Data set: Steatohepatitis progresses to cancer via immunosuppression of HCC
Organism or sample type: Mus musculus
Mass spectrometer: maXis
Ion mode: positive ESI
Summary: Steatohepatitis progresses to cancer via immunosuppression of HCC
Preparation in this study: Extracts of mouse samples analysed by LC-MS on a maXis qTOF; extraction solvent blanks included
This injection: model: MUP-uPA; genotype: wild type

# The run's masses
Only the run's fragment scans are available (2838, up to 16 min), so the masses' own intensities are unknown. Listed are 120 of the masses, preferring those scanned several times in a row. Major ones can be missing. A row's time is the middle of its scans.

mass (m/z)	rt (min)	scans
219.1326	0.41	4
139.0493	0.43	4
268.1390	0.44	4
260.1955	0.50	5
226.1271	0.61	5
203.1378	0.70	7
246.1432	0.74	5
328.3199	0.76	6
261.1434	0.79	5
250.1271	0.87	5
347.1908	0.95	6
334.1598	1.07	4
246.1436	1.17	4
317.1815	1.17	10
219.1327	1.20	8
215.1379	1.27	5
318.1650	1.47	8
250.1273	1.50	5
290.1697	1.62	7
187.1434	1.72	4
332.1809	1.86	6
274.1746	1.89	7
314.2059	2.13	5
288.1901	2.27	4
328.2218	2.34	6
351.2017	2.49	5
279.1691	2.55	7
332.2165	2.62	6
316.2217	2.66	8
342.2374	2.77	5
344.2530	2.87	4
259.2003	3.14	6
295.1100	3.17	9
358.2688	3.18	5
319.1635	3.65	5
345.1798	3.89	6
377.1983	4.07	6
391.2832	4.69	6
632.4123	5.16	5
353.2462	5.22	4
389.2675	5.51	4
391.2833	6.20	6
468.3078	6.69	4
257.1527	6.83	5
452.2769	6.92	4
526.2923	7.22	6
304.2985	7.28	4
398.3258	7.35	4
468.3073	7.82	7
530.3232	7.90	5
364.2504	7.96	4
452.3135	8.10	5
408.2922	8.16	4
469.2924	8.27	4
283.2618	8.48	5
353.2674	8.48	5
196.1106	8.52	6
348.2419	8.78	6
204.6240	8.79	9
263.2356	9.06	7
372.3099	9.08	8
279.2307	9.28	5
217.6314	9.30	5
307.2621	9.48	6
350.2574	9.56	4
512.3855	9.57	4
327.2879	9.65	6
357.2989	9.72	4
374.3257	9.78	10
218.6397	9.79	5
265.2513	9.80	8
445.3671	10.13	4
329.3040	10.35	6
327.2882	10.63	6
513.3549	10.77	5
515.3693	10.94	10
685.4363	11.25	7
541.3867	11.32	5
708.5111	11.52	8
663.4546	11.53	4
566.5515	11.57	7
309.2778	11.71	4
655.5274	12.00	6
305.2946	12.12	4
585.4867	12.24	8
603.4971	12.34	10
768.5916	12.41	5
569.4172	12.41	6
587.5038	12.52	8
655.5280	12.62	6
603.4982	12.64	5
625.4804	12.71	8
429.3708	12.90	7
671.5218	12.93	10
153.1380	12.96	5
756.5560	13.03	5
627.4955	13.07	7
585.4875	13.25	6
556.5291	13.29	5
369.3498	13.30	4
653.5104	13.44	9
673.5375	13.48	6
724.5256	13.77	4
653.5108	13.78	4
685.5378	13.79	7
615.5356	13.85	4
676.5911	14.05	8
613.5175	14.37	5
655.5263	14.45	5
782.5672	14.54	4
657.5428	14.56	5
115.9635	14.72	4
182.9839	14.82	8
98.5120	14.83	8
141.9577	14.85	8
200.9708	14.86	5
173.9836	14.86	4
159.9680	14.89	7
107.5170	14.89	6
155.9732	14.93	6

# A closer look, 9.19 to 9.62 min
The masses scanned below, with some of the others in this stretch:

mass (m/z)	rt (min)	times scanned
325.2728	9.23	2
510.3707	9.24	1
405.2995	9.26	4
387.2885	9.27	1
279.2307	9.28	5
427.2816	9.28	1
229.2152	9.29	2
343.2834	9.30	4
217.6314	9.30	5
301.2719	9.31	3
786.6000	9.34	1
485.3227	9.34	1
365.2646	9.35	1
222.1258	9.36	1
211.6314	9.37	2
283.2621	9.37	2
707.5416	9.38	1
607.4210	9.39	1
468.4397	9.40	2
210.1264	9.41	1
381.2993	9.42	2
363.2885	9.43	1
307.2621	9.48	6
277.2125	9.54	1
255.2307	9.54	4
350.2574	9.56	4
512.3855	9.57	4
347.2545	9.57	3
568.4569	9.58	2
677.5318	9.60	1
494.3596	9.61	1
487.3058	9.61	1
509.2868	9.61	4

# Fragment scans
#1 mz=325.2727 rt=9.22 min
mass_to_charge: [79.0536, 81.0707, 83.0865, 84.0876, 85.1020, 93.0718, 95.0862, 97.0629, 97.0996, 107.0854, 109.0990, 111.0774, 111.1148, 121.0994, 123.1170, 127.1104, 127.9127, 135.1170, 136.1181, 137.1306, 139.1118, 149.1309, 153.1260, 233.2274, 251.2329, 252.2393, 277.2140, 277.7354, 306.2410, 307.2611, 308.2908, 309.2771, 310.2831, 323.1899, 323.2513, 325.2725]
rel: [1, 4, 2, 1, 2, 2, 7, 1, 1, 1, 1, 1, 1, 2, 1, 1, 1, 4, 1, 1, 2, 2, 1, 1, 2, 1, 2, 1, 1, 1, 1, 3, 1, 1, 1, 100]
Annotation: Ion formula C20H37O3+; adduct and structure open.
Peaks: 79.0536 C6H7+ | 81.0707 C6H9+ | 83.0865 C6H11+ | 85.1020 C6H13+ | 95.0862 C7H11+ | 97.0629 C6H9O+ | 97.0996 C7H13+ | 107.0854 C8H11+ | 121.0994 C9H13+ | 123.1170 C9H15+ | 127.1104 C8H15O+ (C12H22O2 lost) | 135.1170 C10H15+ (C10H22O3 lost) | 137.1306 C10H17+ (C10H20O3 lost) | 139.1118 C9H15O+ (C11H22O2 lost) | 149.1309 C11H17+ (C9H20O3 lost) | 153.1260 C10H17O+ (C10H20O2 lost) | 233.2274 C17H29+ (C3H8O3 lost) | 277.2140 C18H29O2+ | 307.2611 C20H35O2+ (H2O lost) | 325.2725 C20H37O3+ precursor

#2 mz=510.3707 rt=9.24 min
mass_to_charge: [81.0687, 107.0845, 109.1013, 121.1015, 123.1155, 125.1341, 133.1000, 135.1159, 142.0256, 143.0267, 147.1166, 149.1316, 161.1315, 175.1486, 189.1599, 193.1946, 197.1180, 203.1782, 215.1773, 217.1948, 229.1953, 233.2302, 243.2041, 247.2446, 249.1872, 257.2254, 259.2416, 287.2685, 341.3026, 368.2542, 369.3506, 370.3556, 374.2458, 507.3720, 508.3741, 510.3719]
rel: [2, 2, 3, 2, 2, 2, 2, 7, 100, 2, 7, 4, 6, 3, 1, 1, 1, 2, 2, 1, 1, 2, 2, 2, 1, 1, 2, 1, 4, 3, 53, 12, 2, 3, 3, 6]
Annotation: Level 3: C29H52NO4P | [M+H]+ | C(CC(C)C)CC(C)C1CCC2C3CC=C4CC(OP(=O)(O)OCCN)CCC4(C)C3CCC12C or isomer.
Peaks: 81.0687 C6H9+ | 107.0845 C8H11+ | 109.1013 C8H13+ | 121.1015 C9H13+ | 123.1155 C9H15+ | 133.1000 C10H13+ | 135.1159 C10H15+ | 142.0256 C2H9NO4P+ | 147.1166 C11H15+ | 149.1316 C11H17+ | 161.1315 C12H17+ | 175.1486 C13H19+ | 203.1782 C15H23+ | 215.1773 C16H23+ | 217.1948 C16H25+ | 229.1953 C17H25+ | 257.2254 C19H29+ | 259.2416 C19H31+ | 369.3506 C27H45+ (C2H8NO4P lost) | 510.3719 C29H53NO4P+ precursor

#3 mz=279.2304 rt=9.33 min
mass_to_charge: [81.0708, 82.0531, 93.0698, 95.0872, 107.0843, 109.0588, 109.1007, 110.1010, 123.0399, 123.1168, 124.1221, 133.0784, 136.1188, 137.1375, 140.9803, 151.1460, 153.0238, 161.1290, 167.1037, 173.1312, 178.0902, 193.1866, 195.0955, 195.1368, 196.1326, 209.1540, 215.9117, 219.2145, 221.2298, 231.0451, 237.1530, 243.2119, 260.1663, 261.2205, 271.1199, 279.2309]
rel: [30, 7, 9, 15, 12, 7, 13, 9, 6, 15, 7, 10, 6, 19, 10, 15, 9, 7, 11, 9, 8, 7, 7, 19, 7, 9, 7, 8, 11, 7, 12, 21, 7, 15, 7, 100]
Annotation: Ion formula C18H31O2+; adduct and structure open.

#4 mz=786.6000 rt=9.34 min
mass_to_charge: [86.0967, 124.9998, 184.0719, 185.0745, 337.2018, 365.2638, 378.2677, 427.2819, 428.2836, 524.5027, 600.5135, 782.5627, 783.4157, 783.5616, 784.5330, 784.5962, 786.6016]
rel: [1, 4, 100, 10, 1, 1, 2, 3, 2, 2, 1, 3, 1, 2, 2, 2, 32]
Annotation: PC 36:2, C44H84NO8P, [M+H]+; phosphatidylcholine by its class-specific fragments. Only the total of carbons and double bonds is known.
Peaks: 184.0719 C5H15NO4P+ | 786.6016 C44H85NO8P+ precursor

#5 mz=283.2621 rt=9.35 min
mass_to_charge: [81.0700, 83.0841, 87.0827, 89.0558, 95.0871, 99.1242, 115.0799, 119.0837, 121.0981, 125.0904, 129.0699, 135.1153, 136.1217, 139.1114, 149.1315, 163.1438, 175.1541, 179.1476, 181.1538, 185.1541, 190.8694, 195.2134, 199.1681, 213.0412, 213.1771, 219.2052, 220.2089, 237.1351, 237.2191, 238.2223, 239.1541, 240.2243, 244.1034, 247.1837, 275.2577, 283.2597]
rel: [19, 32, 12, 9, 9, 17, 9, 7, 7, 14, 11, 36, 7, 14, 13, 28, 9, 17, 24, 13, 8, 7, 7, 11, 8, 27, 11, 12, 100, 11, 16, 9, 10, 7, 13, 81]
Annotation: Likely the lipid FA 16:1 ethyl ester (C18H34O2, [M+H]+).

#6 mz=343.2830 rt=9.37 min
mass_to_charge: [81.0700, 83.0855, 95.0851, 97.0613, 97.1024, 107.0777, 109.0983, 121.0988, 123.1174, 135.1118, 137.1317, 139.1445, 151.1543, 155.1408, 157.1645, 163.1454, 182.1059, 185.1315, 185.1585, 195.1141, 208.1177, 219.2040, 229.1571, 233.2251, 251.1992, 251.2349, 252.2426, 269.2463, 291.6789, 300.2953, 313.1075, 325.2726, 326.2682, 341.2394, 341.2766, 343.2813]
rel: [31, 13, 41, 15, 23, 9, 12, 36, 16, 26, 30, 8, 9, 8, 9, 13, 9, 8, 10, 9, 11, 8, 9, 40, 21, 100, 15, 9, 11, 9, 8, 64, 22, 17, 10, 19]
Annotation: Ion formula C20H39O4+; adduct and structure open.
Peaks: 81.0700 C6H9+ | 83.0855 C6H11+ | 95.0851 C7H11+ | 123.1174 C9H15+ | 137.1317 C10H17+ | 185.1315 C14H17+ | 233.2251 C17H29+ | 251.2349 C17H31O+ (C3H8O3 lost) | 269.2463 C17H33O2+ (C3H6O2 lost) | 325.2726 C20H37O3+ (H2O lost)

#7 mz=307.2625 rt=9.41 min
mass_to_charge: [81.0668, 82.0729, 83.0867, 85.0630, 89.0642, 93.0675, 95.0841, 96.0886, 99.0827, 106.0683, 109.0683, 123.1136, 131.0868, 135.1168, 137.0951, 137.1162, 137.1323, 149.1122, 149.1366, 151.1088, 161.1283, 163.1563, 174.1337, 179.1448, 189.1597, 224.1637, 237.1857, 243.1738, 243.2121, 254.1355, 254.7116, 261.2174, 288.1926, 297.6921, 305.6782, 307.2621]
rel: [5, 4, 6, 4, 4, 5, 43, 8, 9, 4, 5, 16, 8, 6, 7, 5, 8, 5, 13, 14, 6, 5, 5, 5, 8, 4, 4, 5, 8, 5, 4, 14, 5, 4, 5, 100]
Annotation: A weak lead: FA 18:3 ethyl ester, C20H34O2, [M+H]+.

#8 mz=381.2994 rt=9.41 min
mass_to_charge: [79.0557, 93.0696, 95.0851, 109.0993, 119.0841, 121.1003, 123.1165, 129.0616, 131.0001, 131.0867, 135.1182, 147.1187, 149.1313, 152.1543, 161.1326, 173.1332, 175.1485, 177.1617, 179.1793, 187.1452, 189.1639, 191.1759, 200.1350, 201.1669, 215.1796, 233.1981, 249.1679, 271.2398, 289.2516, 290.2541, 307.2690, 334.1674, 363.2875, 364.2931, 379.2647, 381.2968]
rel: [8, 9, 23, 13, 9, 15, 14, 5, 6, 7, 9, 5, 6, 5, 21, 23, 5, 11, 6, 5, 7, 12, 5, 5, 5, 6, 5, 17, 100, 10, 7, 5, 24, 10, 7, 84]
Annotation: A weak lead: MG 20:3, C23H40O4, [M+H]+.
Peaks: 93.0696 C7H9+ | 95.0851 C7H11+ | 109.0993 C8H13+ | 119.0841 C9H11+ | 121.1003 C9H13+ | 123.1165 C9H15+ | 149.1313 C11H17+ | 161.1326 C12H17+ | 173.1332 C13H17+ | 175.1485 C13H19+ | 177.1617 C13H21+ | 179.1793 C13H23+ | 189.1639 C14H21+ (C9H20O4 lost) | 271.2398 C20H31+ | 289.2516 C20H33O+ (C3H8O3 lost) | 363.2875 C23H39O3+ (H2O lost) | 381.2968 C23H41O4+ precursor

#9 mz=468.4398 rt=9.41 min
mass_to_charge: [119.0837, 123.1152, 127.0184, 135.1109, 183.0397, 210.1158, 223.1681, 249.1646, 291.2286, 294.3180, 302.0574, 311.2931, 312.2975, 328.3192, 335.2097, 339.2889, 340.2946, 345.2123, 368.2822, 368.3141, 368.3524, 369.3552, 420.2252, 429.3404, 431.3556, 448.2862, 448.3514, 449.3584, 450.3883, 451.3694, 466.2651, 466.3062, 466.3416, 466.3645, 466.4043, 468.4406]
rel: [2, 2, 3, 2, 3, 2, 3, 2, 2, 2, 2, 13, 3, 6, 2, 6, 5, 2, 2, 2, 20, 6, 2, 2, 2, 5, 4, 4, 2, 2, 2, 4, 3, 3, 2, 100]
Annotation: Tentative composition C29H58NO3+.
Peaks: 119.0837 C9H11+ | 123.1152 C9H15+ | 223.1681 C14H23O2+ | 311.2931 C20H39O2+ (C9H19NO lost) | 328.3192 C20H42NO2+ (C9H16O lost) | 339.2889 C21H39O3+ (C8H19N lost) | 368.3141 C22H42NO3+ (C7H16 lost) | 368.3524 C23H46NO2+ (C6H12O lost) | 468.4406 C29H58NO3+ precursor
Ranked candidates for C29H57NO3 [M+H]+: CCCCCCCCCCCCCCCCCC(=O)OCCN1C(C)(C)CC(O)CC1(C)C, p=0.10 | CCCCCCCCCCCCCCCCCCOC(=O)CN1C(C)(C)CC(O)CC1(C)C, p=0.03 | not listed, p=0.87

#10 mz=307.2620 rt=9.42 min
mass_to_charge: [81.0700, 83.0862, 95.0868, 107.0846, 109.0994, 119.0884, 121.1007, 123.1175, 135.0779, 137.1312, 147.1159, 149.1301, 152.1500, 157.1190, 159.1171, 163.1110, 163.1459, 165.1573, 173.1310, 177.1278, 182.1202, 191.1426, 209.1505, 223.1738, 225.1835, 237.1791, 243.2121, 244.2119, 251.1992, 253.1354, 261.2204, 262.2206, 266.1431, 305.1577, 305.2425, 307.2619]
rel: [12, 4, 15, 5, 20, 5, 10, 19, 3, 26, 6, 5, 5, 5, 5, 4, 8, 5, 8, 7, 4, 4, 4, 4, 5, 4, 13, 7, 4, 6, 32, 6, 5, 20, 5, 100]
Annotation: A weak lead: FA 18:3 ethyl ester, C20H34O2, [M+H]+.
Peaks: 81.0700 C6H9+ | 83.0862 C6H11+ | 107.0846 C8H11+ | 109.0994 C8H13+ (C12H22O2 lost) | 121.1007 C9H13+ (C11H22O2 lost) | 123.1175 C9H15+ (C11H20O2 lost) | 137.1312 C10H17+ (C10H18O2 lost) | 147.1159 C11H15+ (C9H20O2 lost) | 159.1171 C12H15+ | 163.1110 C11H15O+ (C9H20O lost) | 163.1459 C12H19+ (C8H16O2 lost) | 177.1278 C12H17O+ (C8H18O lost) | 191.1426 C13H19O+ (C7H16O lost) | 225.1835 C14H25O2+ (C6H10 lost) | 243.2121 C18H27+ | 251.1992 C16H27O2+ (C4H8 lost) | 261.2204 C18H29O+ (C2H6O lost) | 307.2619 C20H35O2+ precursor

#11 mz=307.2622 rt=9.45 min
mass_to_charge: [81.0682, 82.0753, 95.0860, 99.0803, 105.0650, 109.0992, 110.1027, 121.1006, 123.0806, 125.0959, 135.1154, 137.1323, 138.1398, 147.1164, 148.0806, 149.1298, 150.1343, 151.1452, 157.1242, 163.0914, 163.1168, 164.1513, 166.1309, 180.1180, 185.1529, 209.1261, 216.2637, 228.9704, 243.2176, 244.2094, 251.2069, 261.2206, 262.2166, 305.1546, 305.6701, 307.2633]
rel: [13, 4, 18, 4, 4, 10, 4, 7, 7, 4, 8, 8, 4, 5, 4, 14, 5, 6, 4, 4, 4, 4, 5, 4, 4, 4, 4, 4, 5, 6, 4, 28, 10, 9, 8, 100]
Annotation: Ion formula C20H35O2+; adduct and structure open.

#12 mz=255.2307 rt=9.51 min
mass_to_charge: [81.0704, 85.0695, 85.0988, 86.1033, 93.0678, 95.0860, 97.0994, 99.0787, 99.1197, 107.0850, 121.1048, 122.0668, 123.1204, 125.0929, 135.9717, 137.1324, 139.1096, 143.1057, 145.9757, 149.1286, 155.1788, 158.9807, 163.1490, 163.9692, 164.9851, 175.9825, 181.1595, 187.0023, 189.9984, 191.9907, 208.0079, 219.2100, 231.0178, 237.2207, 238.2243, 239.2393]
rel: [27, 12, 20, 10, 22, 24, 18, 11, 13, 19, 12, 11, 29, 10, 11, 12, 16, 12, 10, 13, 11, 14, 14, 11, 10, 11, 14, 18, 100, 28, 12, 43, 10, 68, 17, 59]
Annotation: Ion formula C16H31O2+; adduct and structure open. Some main peaks are unassigned, so the spectrum may be mixed.

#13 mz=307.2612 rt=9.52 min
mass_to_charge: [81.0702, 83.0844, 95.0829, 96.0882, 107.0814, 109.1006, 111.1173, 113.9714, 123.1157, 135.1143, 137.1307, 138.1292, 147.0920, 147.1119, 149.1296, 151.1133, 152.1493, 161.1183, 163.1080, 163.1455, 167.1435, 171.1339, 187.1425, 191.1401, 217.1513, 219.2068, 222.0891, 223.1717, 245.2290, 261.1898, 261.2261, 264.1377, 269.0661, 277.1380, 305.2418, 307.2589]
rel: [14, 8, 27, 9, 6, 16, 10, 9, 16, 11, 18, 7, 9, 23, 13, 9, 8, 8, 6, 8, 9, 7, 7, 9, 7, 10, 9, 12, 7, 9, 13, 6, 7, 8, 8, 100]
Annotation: Ion formula C20H35O2+; adduct and structure open.

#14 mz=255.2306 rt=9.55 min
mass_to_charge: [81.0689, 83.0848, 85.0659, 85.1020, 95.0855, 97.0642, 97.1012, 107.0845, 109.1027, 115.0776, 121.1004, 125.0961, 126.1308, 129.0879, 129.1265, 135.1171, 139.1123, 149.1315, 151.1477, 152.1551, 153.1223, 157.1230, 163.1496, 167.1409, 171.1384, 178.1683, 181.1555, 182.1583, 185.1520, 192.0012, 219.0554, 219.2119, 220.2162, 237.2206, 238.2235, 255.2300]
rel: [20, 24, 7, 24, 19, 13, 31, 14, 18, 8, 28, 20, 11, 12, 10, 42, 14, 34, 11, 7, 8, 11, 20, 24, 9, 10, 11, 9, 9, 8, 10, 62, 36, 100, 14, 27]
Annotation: Ion formula C16H31O2+; adduct and structure open.
Peaks: 81.0689 C6H9+ (C10H22O2 lost) | 83.0848 C6H11+ (C10H20O2 lost) | 85.0659 C5H9O+ (C11H22O lost) | 85.1020 C6H13+ (C10H18O2 lost) | 95.0855 C7H11+ (C9H20O2 lost) | 97.0642 C6H9O+ (C10H22O lost) | 97.1012 C7H13+ (C9H18O2 lost) | 107.0845 C8H11+ | 121.1004 C9H13+ | 125.0961 C8H13O+ (C8H18O lost) | 129.1265 C8H17O+ (C8H14O lost) | 135.1171 C10H15+ | 139.1123 C9H15O+ (C7H16O lost) | 151.1477 C11H19+ (C5H12O2 lost) | 157.1230 C9H17O2+ (C7H14 lost) | 167.1409 C11H19O+ (C5H12O lost) | 171.1384 C10H19O2+ (C6H12 lost) | 185.1520 C11H21O2+ (C5H10 lost) | 219.2119 C16H27+ (2 H2O lost) | 237.2206 C16H29O+ (H2O lost) | 255.2300 C16H31O2+ precursor

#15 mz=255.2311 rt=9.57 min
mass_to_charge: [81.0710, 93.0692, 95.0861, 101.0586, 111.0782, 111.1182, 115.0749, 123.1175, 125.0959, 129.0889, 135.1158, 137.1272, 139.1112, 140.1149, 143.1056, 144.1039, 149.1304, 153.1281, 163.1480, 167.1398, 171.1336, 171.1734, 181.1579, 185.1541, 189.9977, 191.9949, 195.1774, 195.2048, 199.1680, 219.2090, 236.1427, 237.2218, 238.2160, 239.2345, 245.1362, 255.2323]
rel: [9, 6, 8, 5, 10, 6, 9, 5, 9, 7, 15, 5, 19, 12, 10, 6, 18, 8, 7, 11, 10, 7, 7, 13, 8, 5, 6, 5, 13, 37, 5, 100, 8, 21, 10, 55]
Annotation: Ion formula C16H31O2+; adduct and structure open.
Peaks: 81.0710 C6H9+ (C10H22O2 lost) | 93.0692 C7H9+ | 95.0861 C7H11+ (C9H20O2 lost) | 101.0586 C5H9O2+ (C11H22 lost) | 115.0749 C6H11O2+ (C10H20 lost) | 123.1175 C9H15+ (C7H16O2 lost) | 125.0959 C8H13O+ (C8H18O lost) | 135.1158 C10H15+ | 139.1112 C9H15O+ (C7H16O lost) | 143.1056 C8H15O2+ (C8H16 lost) | 153.1281 C10H17O+ (C6H14O lost) | 171.1734 C11H23O+ (C5H8O lost) | 181.1579 C12H21O+ (C4H10O lost) | 185.1541 C11H21O2+ (C5H10 lost) | 199.1680 C12H23O2+ (C4H8 lost) | 219.2090 C16H27+ (2 H2O lost) | 237.2218 C16H29O+ (H2O lost) | 255.2323 C16H31O2+ precursor

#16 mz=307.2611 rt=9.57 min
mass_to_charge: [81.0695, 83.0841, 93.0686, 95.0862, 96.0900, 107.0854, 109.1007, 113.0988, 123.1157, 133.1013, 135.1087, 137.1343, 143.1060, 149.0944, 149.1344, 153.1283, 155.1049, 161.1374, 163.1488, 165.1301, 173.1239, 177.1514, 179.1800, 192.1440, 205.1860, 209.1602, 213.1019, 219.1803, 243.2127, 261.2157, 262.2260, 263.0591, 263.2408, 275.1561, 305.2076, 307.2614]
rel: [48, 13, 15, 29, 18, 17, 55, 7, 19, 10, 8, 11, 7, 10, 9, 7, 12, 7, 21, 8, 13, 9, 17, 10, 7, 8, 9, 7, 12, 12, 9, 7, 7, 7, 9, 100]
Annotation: Ion formula C20H35O2+; adduct and structure open.
Peaks: 81.0695 C6H9+ | 83.0841 C6H11+ | 93.0686 C7H9+ | 95.0862 C7H11+ | 107.0854 C8H11+ | 109.1007 C8H13+ (C12H22O2 lost) | 123.1157 C9H15+ (C11H20O2 lost) | 133.1013 C10H13+ (C10H22O2 lost) | 143.1060 C8H15O2+ (C12H20 lost) | 149.0944 C10H13O+ (C10H22O lost) | 153.1283 C10H17O+ (C10H18O lost) | 155.1049 C9H15O2+ (C11H20 lost) | 163.1488 C12H19+ (C8H16O2 lost) | 179.1800 C13H23+ (C7H12O2 lost) | 307.2614 C20H35O2+ precursor

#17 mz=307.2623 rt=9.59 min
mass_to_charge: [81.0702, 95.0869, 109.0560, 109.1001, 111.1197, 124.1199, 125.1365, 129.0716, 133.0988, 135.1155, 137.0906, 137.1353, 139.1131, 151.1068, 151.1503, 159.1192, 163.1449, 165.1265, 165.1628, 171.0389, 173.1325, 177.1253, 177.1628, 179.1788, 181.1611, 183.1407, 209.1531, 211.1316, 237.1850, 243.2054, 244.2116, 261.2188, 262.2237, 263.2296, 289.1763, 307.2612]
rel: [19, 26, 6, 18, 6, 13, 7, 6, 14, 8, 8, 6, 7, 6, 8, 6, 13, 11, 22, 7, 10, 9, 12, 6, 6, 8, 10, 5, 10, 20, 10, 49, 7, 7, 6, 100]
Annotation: A weak lead: FA 18:3 ethyl ester, C20H34O2, [M+H]+.

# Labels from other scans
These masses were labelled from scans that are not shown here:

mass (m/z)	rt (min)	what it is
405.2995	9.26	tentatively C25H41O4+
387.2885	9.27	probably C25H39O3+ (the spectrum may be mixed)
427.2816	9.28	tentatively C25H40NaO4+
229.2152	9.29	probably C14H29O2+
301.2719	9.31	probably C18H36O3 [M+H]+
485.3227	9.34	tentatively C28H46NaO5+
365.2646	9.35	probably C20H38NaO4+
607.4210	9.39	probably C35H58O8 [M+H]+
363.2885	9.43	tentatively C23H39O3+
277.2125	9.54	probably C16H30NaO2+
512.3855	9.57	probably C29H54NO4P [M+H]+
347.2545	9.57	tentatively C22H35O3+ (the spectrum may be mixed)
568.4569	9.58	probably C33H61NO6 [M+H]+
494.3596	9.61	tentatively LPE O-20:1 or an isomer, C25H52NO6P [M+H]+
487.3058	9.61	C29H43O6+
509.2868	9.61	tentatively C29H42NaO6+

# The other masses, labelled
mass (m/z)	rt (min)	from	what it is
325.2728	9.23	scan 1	C20H37O3+
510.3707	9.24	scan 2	tentatively CC(C)CCCC(C)C1CCC2C3CC=C4CC(OP(=O)(O)OCCN)CCC4(C)C3CCC12C or an isomer, C29H52NO4P [M+H]+
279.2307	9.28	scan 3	probably C18H31O2+
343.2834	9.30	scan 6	C20H39O4+
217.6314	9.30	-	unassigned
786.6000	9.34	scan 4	PC 36:2, C44H84NO8P [M+H]+
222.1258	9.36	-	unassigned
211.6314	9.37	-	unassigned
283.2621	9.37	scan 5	likely FA 16:1 ethyl ester, C18H34O2 [M+H]+
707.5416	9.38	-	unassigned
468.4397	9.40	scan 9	tentatively C29H58NO3+
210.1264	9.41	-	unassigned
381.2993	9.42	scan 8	tentatively MG 20:3, C23H40O4 [M+H]+
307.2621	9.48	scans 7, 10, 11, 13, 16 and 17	tentatively FA 18:3 ethyl ester, C20H34O2 [M+H]+
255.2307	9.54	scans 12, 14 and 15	probably C16H31O2+ (the spectrum may be mixed)
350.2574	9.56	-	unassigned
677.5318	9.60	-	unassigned